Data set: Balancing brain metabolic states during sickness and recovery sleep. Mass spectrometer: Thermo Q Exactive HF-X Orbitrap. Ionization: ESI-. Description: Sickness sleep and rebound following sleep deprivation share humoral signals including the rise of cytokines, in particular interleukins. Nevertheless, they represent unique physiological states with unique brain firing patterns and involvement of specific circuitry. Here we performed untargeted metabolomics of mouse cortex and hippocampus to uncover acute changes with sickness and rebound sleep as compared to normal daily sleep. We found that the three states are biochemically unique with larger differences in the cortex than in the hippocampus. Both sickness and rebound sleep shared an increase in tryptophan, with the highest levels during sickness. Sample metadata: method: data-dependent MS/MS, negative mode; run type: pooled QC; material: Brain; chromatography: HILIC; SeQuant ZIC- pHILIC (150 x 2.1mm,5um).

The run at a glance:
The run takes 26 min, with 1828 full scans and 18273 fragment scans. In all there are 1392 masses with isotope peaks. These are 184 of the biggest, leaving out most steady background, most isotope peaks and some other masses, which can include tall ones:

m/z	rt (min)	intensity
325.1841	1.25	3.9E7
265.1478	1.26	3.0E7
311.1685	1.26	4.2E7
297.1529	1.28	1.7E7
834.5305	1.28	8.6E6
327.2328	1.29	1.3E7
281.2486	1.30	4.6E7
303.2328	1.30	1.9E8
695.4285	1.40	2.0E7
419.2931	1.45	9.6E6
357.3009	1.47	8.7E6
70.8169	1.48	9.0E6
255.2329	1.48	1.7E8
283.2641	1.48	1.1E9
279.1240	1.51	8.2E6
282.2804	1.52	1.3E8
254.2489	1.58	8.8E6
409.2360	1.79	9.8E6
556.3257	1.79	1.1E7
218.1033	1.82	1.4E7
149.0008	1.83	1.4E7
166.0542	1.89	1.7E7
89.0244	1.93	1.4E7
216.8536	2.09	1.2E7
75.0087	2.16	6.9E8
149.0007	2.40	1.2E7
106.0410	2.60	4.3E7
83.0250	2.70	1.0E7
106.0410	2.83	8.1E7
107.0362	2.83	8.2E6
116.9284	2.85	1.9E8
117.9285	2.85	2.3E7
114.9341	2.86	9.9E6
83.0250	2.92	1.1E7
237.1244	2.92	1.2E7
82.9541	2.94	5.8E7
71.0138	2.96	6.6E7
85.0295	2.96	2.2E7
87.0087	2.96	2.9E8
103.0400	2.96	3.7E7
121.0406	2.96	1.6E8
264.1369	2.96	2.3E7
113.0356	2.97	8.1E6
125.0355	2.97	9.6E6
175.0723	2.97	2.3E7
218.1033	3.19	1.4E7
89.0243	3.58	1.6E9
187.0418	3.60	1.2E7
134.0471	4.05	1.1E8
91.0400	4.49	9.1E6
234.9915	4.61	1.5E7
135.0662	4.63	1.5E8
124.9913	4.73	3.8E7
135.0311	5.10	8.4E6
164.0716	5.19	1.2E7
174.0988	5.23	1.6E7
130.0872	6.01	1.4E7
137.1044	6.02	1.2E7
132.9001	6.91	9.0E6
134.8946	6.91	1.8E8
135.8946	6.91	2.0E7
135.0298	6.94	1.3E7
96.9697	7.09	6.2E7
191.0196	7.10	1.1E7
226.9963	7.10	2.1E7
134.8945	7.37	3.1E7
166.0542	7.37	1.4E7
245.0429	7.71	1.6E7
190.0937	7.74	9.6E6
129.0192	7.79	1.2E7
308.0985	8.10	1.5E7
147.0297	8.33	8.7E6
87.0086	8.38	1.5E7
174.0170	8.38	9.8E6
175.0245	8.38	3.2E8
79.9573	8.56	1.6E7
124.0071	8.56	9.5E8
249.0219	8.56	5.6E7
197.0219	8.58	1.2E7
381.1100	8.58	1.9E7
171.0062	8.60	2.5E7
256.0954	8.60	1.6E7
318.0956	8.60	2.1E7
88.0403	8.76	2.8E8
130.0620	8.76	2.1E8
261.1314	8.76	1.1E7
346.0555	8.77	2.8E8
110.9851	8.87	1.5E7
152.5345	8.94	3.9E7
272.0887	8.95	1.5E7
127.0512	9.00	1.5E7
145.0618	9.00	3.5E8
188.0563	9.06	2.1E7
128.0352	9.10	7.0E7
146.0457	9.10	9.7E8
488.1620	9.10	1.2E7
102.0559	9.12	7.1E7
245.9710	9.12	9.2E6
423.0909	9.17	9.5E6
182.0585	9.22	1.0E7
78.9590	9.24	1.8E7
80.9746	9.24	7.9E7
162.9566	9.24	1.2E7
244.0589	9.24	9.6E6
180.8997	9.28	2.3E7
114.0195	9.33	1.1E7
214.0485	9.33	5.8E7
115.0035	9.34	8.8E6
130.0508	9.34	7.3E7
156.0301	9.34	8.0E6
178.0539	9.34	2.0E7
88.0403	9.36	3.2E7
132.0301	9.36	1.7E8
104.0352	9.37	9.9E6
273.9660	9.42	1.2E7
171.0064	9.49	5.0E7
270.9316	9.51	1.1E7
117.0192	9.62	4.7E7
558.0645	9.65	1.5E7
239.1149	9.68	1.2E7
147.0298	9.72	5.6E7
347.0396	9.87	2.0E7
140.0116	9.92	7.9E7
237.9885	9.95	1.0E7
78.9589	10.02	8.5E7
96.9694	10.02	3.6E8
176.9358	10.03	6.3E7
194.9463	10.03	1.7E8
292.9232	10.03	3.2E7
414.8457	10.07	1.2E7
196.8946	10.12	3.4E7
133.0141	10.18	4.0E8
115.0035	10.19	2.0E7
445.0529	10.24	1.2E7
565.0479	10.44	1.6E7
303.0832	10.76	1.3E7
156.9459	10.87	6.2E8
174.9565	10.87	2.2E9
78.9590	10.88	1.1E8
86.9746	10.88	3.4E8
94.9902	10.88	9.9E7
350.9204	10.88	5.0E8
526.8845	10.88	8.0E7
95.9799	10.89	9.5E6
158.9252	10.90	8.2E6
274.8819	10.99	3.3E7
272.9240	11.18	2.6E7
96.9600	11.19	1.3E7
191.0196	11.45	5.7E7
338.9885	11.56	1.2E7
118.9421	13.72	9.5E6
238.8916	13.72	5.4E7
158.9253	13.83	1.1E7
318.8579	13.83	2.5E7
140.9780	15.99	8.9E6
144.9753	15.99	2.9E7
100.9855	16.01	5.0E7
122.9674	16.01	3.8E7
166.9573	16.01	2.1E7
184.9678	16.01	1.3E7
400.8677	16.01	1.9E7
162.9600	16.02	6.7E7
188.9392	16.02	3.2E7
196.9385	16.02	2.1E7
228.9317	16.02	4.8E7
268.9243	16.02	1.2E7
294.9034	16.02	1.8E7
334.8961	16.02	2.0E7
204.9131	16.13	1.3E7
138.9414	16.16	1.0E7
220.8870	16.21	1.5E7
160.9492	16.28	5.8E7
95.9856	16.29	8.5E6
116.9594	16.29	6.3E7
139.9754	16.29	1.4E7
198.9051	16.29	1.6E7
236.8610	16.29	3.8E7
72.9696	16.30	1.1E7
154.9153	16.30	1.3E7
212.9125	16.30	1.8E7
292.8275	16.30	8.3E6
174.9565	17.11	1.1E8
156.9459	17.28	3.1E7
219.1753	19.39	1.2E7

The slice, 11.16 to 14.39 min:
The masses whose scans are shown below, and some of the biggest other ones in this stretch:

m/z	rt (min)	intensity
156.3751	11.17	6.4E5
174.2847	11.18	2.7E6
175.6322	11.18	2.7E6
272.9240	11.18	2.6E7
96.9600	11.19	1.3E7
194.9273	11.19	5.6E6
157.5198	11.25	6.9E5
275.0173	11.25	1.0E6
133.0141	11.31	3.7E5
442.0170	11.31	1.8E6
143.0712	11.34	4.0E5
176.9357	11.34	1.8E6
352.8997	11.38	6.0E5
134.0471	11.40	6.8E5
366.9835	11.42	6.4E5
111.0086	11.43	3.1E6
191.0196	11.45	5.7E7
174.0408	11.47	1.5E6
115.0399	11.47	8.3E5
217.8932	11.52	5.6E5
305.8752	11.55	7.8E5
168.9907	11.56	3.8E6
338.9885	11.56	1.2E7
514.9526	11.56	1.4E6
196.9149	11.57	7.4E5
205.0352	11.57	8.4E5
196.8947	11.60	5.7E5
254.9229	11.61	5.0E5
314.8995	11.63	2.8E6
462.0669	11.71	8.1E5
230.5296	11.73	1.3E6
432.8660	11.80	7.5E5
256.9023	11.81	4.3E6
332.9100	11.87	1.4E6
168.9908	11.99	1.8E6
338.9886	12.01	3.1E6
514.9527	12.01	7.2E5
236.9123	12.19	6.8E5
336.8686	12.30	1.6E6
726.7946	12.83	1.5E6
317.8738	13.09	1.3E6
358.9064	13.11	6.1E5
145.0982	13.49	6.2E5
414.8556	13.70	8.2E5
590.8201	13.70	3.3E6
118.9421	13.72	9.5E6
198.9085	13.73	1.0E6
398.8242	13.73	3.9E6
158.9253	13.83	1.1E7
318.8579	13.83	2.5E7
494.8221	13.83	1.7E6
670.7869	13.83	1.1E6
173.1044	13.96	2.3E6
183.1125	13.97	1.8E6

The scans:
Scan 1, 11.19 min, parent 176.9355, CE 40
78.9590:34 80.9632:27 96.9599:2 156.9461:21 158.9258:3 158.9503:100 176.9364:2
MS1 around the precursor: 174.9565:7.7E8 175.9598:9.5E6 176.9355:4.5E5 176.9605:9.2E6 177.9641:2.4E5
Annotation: Reads as inorganic or metal-containing ion. (p = 0.80) The spectrum may be mixed.

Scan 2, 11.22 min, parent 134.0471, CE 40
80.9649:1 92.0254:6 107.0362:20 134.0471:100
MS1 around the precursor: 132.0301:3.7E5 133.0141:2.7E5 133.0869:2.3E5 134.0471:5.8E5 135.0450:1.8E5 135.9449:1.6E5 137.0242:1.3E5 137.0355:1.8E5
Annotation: Ion formula C5H4N5-; adduct and structure open. (p = 1.00).
Peak assignments:
134.0471: precursor
107.0362: C4H3N4- loss of HCN
92.0254: C4H2N3- loss of CH2N2

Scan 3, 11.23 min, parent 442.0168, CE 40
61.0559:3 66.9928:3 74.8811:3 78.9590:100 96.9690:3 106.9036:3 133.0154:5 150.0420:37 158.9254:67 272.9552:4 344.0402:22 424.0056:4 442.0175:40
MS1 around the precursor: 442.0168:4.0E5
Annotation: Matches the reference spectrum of Guanosine diphosphate. Formula C10H15N5O11P2, ion [M-H]-, structure Nc1nc(=O)c2ncn(C3OC(COP(=O)(O)OP(=O)(O)O)C(O)C3O)c2[nH]1. Isomers are not excluded. (Nucleosides, nucleotides, and analogues / Purine nucleotides).
Peak assignments:
442.0175: precursor
424.0056: C10H12N5O10P2- loss of H2O
344.0402: C10H11N5O7P- (*P(=O)(O)OCC1OC(n2cnc3c(=O)nc(N)[nH]c32)C(O)C1O)
150.0420: C5H4N5O- (*n1cnc2c(=O)nc(N)[nH]c21)
78.9590: O3P- metaphosphate

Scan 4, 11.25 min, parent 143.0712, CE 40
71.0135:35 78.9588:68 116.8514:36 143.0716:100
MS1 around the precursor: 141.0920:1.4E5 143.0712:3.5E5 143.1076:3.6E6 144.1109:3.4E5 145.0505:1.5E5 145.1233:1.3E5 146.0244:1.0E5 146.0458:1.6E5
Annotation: Ion formula C7H11O3-; adduct and structure open. The spectrum may be mixed.

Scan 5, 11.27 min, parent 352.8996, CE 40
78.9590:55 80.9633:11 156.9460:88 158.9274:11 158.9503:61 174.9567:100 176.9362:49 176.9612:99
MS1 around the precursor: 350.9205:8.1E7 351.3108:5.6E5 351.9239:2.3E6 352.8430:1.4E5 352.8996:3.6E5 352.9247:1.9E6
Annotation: Reads as inorganic or metal-containing ion. (p = 0.80) The spectrum may be mixed.

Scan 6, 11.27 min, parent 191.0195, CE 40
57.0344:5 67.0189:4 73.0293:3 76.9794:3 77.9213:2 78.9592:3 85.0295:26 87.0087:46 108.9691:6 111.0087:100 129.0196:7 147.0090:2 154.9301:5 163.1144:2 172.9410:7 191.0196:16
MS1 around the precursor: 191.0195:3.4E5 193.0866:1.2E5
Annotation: Citric acid, C6H8O7, [M-H]-, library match (level 2). SMILES O=C(O)CC(O)(CC(=O)O)C(=O)O. (Organic acids and derivatives > Carboxylic acids and derivatives).
Peak assignments:
191.0196: precursor
129.0196: C5H5O4- loss of CH2O3
111.0087: C5H3O3- loss of CH4O4
87.0087: C3H3O3-
85.0295: C4H5O2-
67.0189: C4H3O-
57.0344: C3H5O-

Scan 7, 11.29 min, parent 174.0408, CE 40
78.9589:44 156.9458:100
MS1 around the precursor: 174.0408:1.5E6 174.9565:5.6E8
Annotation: Ion formula probably C6H8NO5-. Much of the strong signal is not assigned to this ion.

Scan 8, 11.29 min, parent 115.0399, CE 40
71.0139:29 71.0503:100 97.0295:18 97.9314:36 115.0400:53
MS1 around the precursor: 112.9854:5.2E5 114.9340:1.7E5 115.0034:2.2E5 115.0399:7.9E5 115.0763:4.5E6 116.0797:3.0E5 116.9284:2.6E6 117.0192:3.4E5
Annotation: Likely formula C5H8O3 ([M-H]-, ion C5H7O3-). (p = 0.98).
Candidates for C5H8O3 [M-H]-, with the chance of each:
Levulinic acid, CC(=O)CCC(=O)O (37%)
5-oxopentanoate, O=CCCCC(=O)O (8%)
3-methylbut-2-eneperoxoic acid, CC(C)=CC(=O)OO (6%)
2-Oxopentanoic acid, CCCC(=O)C(=O)O (5%)
not listed (44%)
Peak assignments:
115.0400: precursor
97.0295: C5H5O2- loss of H2O
71.0503: C4H7O- loss of CO2
71.0139: C3H3O2- loss of C2H4O

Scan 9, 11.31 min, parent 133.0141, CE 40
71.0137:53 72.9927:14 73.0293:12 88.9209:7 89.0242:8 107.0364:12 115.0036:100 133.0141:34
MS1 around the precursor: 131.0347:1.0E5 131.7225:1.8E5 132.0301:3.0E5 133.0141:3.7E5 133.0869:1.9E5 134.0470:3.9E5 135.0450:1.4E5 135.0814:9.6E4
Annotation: Ion formula C4H5O5-; adduct and structure open. Possibly formed in the source. (p = 1.00).
Peak assignments:
133.0141: precursor
115.0036: C4H3O4- loss of H2O
89.0242: C3H5O3- loss of CO2
72.9927: C2HO3- loss of C2H4O2
71.0137: C3H3O2- loss of CH2O3

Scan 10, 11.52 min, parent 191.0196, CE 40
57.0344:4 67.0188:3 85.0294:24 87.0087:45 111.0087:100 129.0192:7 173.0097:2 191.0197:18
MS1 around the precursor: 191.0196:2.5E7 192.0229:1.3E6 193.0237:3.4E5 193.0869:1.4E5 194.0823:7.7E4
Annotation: [M-H]-, C6H8O7, O=C(O)CC(O)(CC(=O)O)C(=O)O, Citric acid [level 2] Stereochemistry is not determined. Compound class: Carboxylic acids and derivatives.
Peak assignments:
191.0197: precursor
173.0097: C6H5O6- loss of H2O
129.0192: C5H5O4- loss of CH2O3
111.0087: C5H3O3- loss of CH4O4
87.0087: C3H3O3-
85.0294: C4H5O2-
67.0188: C4H3O-
57.0344: C3H5O-

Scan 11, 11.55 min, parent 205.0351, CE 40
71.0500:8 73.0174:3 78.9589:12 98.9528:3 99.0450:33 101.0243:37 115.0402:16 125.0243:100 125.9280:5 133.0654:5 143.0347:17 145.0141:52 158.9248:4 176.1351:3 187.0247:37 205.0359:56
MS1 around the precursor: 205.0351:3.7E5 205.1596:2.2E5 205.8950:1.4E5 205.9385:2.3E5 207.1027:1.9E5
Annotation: Ion formula C7H9O7-; adduct and structure open. (p = 1.00). Likely class: Carboxylic acids and derivatives.
Peak assignments:
205.0359: precursor
187.0247: C7H7O6- loss of H2O
145.0141: C5H5O5- loss of C2H4O2
143.0347: C6H7O4- loss of CH2O3
125.0243: C6H5O3- loss of CH4O4
115.0402: C5H7O3- loss of C2H2O4
101.0243: C4H5O3-
99.0450: C5H7O2-
71.0500: C4H7O-

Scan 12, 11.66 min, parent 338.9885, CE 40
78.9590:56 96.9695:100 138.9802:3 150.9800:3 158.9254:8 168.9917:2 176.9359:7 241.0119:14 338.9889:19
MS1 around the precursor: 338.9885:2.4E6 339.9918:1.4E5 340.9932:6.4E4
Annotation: Ion formula C6H13O12P2-; adduct and structure open. (p = 1.00). Likely class: Organooxygen compounds.
Peak assignments:
338.9889: precursor
241.0119: C6H10O8P- loss of H3PO4
96.9695: H2O4P-
78.9590: O3P-

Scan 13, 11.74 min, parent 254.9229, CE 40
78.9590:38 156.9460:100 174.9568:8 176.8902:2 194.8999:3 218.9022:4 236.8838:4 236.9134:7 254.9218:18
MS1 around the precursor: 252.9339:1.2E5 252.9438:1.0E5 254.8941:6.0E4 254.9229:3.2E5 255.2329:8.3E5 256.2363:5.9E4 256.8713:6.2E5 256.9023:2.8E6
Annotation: Likely formula CH7O9P3 ([M-H]-, ion CH6O9P3-). (p = 0.95).
Candidates for CH7O9P3 [M-H]-, with the chance of each:
diphosphonomethylphosphonic acid, O=P(O)(O)C(P(=O)(O)O)P(=O)(O)O (10%)
not listed (90%)
Peak assignments:
254.9218: precursor
218.9022: CH2O7P3- loss of 2 H2O
174.9568: CH5O6P2- loss of HPO3
156.9460: CH3O5P2- loss of H3PO4
78.9590: O3P-

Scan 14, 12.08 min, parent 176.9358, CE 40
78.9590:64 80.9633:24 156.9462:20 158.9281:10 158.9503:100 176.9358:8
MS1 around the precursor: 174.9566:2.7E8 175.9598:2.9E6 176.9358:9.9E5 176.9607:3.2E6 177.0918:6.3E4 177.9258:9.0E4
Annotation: Reads as inorganic or metal-containing ion. (p = 0.80) The spectrum may be mixed.

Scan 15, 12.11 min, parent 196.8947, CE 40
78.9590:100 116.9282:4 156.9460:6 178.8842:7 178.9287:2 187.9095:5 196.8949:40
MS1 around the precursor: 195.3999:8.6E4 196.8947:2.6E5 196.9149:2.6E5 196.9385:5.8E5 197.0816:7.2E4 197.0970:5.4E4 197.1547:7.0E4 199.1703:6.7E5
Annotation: Reads as inorganic or metal-containing ion. (p = 0.80) The spectrum may be mixed.

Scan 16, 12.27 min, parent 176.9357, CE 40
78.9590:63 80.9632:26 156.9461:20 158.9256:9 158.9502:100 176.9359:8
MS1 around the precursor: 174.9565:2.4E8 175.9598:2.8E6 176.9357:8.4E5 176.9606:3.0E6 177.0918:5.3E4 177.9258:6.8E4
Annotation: Reads as inorganic or metal-containing ion. (p = 0.80) The spectrum may be mixed.

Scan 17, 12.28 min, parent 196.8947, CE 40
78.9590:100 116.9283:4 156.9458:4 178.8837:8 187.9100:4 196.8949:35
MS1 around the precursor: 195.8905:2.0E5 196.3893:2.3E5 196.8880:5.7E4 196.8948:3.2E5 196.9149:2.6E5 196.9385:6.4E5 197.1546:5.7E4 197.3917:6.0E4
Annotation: Reads as inorganic or metal-containing ion. (p = 0.80) The spectrum may be mixed.

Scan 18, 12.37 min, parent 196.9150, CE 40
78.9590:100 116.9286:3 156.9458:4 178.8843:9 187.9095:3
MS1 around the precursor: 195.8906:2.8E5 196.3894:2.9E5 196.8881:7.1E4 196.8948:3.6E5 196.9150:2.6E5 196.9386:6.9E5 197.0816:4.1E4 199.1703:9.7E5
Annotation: Reads as inorganic or metal-containing ion. (p = 0.80) The spectrum may be mixed.

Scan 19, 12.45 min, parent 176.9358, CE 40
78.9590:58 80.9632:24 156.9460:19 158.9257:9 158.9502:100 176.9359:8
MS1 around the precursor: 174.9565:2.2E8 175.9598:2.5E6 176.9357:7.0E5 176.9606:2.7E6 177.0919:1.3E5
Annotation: Reads as inorganic or metal-containing ion. (p = 0.80) The spectrum may be mixed.

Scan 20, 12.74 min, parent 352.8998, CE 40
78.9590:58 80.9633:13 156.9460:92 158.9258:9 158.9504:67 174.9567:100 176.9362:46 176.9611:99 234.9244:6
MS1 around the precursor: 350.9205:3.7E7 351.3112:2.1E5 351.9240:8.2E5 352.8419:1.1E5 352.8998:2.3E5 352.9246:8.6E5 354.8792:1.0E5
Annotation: Reads as inorganic or metal-containing ion. (p = 0.80) The spectrum may be mixed.

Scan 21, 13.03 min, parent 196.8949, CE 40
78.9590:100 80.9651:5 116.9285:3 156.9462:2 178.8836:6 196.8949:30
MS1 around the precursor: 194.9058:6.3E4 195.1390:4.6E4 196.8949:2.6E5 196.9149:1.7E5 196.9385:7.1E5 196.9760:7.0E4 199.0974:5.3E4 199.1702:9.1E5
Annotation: Reads as inorganic or metal-containing ion. (p = 0.80) The spectrum may be mixed.

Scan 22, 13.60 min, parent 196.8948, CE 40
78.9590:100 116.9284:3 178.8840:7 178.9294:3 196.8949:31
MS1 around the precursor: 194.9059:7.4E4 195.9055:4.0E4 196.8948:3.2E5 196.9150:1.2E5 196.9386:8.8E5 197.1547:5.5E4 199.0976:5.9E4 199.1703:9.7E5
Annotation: Reads as inorganic or metal-containing ion. (p = 0.80) The spectrum may be mixed.

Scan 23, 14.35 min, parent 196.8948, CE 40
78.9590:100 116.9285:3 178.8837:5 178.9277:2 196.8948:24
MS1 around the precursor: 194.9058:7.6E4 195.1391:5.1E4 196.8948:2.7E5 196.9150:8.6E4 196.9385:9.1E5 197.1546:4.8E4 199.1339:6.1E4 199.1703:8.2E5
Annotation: Reads as inorganic or metal-containing ion. (p = 0.80) The spectrum may be mixed.

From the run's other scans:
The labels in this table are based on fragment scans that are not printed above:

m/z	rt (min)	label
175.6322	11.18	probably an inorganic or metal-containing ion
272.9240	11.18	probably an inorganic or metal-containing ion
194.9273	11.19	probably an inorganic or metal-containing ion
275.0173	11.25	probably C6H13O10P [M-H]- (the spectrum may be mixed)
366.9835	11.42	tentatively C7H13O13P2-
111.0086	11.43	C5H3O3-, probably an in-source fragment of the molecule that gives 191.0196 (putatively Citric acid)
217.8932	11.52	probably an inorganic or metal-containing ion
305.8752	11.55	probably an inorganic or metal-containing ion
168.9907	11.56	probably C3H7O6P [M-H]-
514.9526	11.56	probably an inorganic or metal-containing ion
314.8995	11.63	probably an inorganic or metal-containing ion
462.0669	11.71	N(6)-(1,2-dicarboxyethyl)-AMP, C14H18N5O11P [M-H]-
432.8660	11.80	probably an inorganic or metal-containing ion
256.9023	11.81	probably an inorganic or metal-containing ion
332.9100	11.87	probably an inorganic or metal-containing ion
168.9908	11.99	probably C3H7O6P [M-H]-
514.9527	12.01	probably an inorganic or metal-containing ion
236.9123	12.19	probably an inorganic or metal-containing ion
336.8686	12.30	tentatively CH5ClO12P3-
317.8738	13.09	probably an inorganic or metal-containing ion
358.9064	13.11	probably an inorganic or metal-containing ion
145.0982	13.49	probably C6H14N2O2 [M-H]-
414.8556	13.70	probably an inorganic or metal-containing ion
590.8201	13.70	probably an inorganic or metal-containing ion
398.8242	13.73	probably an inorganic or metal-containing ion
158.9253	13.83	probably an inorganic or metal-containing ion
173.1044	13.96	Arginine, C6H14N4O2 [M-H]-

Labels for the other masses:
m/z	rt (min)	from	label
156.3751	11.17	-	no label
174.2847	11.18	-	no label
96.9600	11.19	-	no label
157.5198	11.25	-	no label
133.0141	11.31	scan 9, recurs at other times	C4H5O5- (perhaps background, or a peak's tail)
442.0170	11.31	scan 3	putatively Guanosine diphosphate, C10H15N5O11P2 [M-H]-
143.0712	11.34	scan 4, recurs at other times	probably C7H11O3- (the spectrum may be mixed) (perhaps background, or a peak's tail)
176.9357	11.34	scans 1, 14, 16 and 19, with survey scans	probably an isotope peak of 174.9377
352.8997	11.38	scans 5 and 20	probably an inorganic or metal-containing ion
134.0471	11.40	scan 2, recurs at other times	C5H4N5- (perhaps background, or a peak's tail)
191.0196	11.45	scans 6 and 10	putatively Citric acid, C6H8O7 [M-H]-
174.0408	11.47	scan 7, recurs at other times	tentatively C6H8NO5- (the spectrum may be mixed) (perhaps background, or a peak's tail)
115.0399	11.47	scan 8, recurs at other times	probably C5H8O3 [M-H]- (perhaps background, or a peak's tail)
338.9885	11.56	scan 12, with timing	probably [2M-H]- of the molecule that gives 168.9907 (C3H7O6P)
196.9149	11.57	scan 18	probably an inorganic or metal-containing ion
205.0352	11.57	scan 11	C7H9O7-
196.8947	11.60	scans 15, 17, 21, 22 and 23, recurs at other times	probably an inorganic or metal-containing ion (perhaps background, or a peak's tail)
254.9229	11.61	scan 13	probably CH7O9P3 [M-H]-
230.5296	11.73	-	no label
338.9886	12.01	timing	probably [2M-H]- of the molecule that gives 168.9908 (C3H7O6P)
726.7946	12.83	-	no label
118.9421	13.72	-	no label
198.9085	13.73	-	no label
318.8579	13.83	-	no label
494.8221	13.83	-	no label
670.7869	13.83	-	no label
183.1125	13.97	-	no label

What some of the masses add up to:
- At 11.45 min, 2 masses probably come from one molecule, putatively Citric acid (C6H8O7): 191.0196 [M-H]- and 111.0086 fragment.
- At 11.56 min, 2 masses probably come from one molecule, C3H7O6P: 168.9907 [M-H]- and 338.9885 [2M-H]-.
- At 11.99 min, 2 masses probably come from one molecule, C3H7O6P: 168.9908 [M-H]- and 338.9886 [2M-H]-.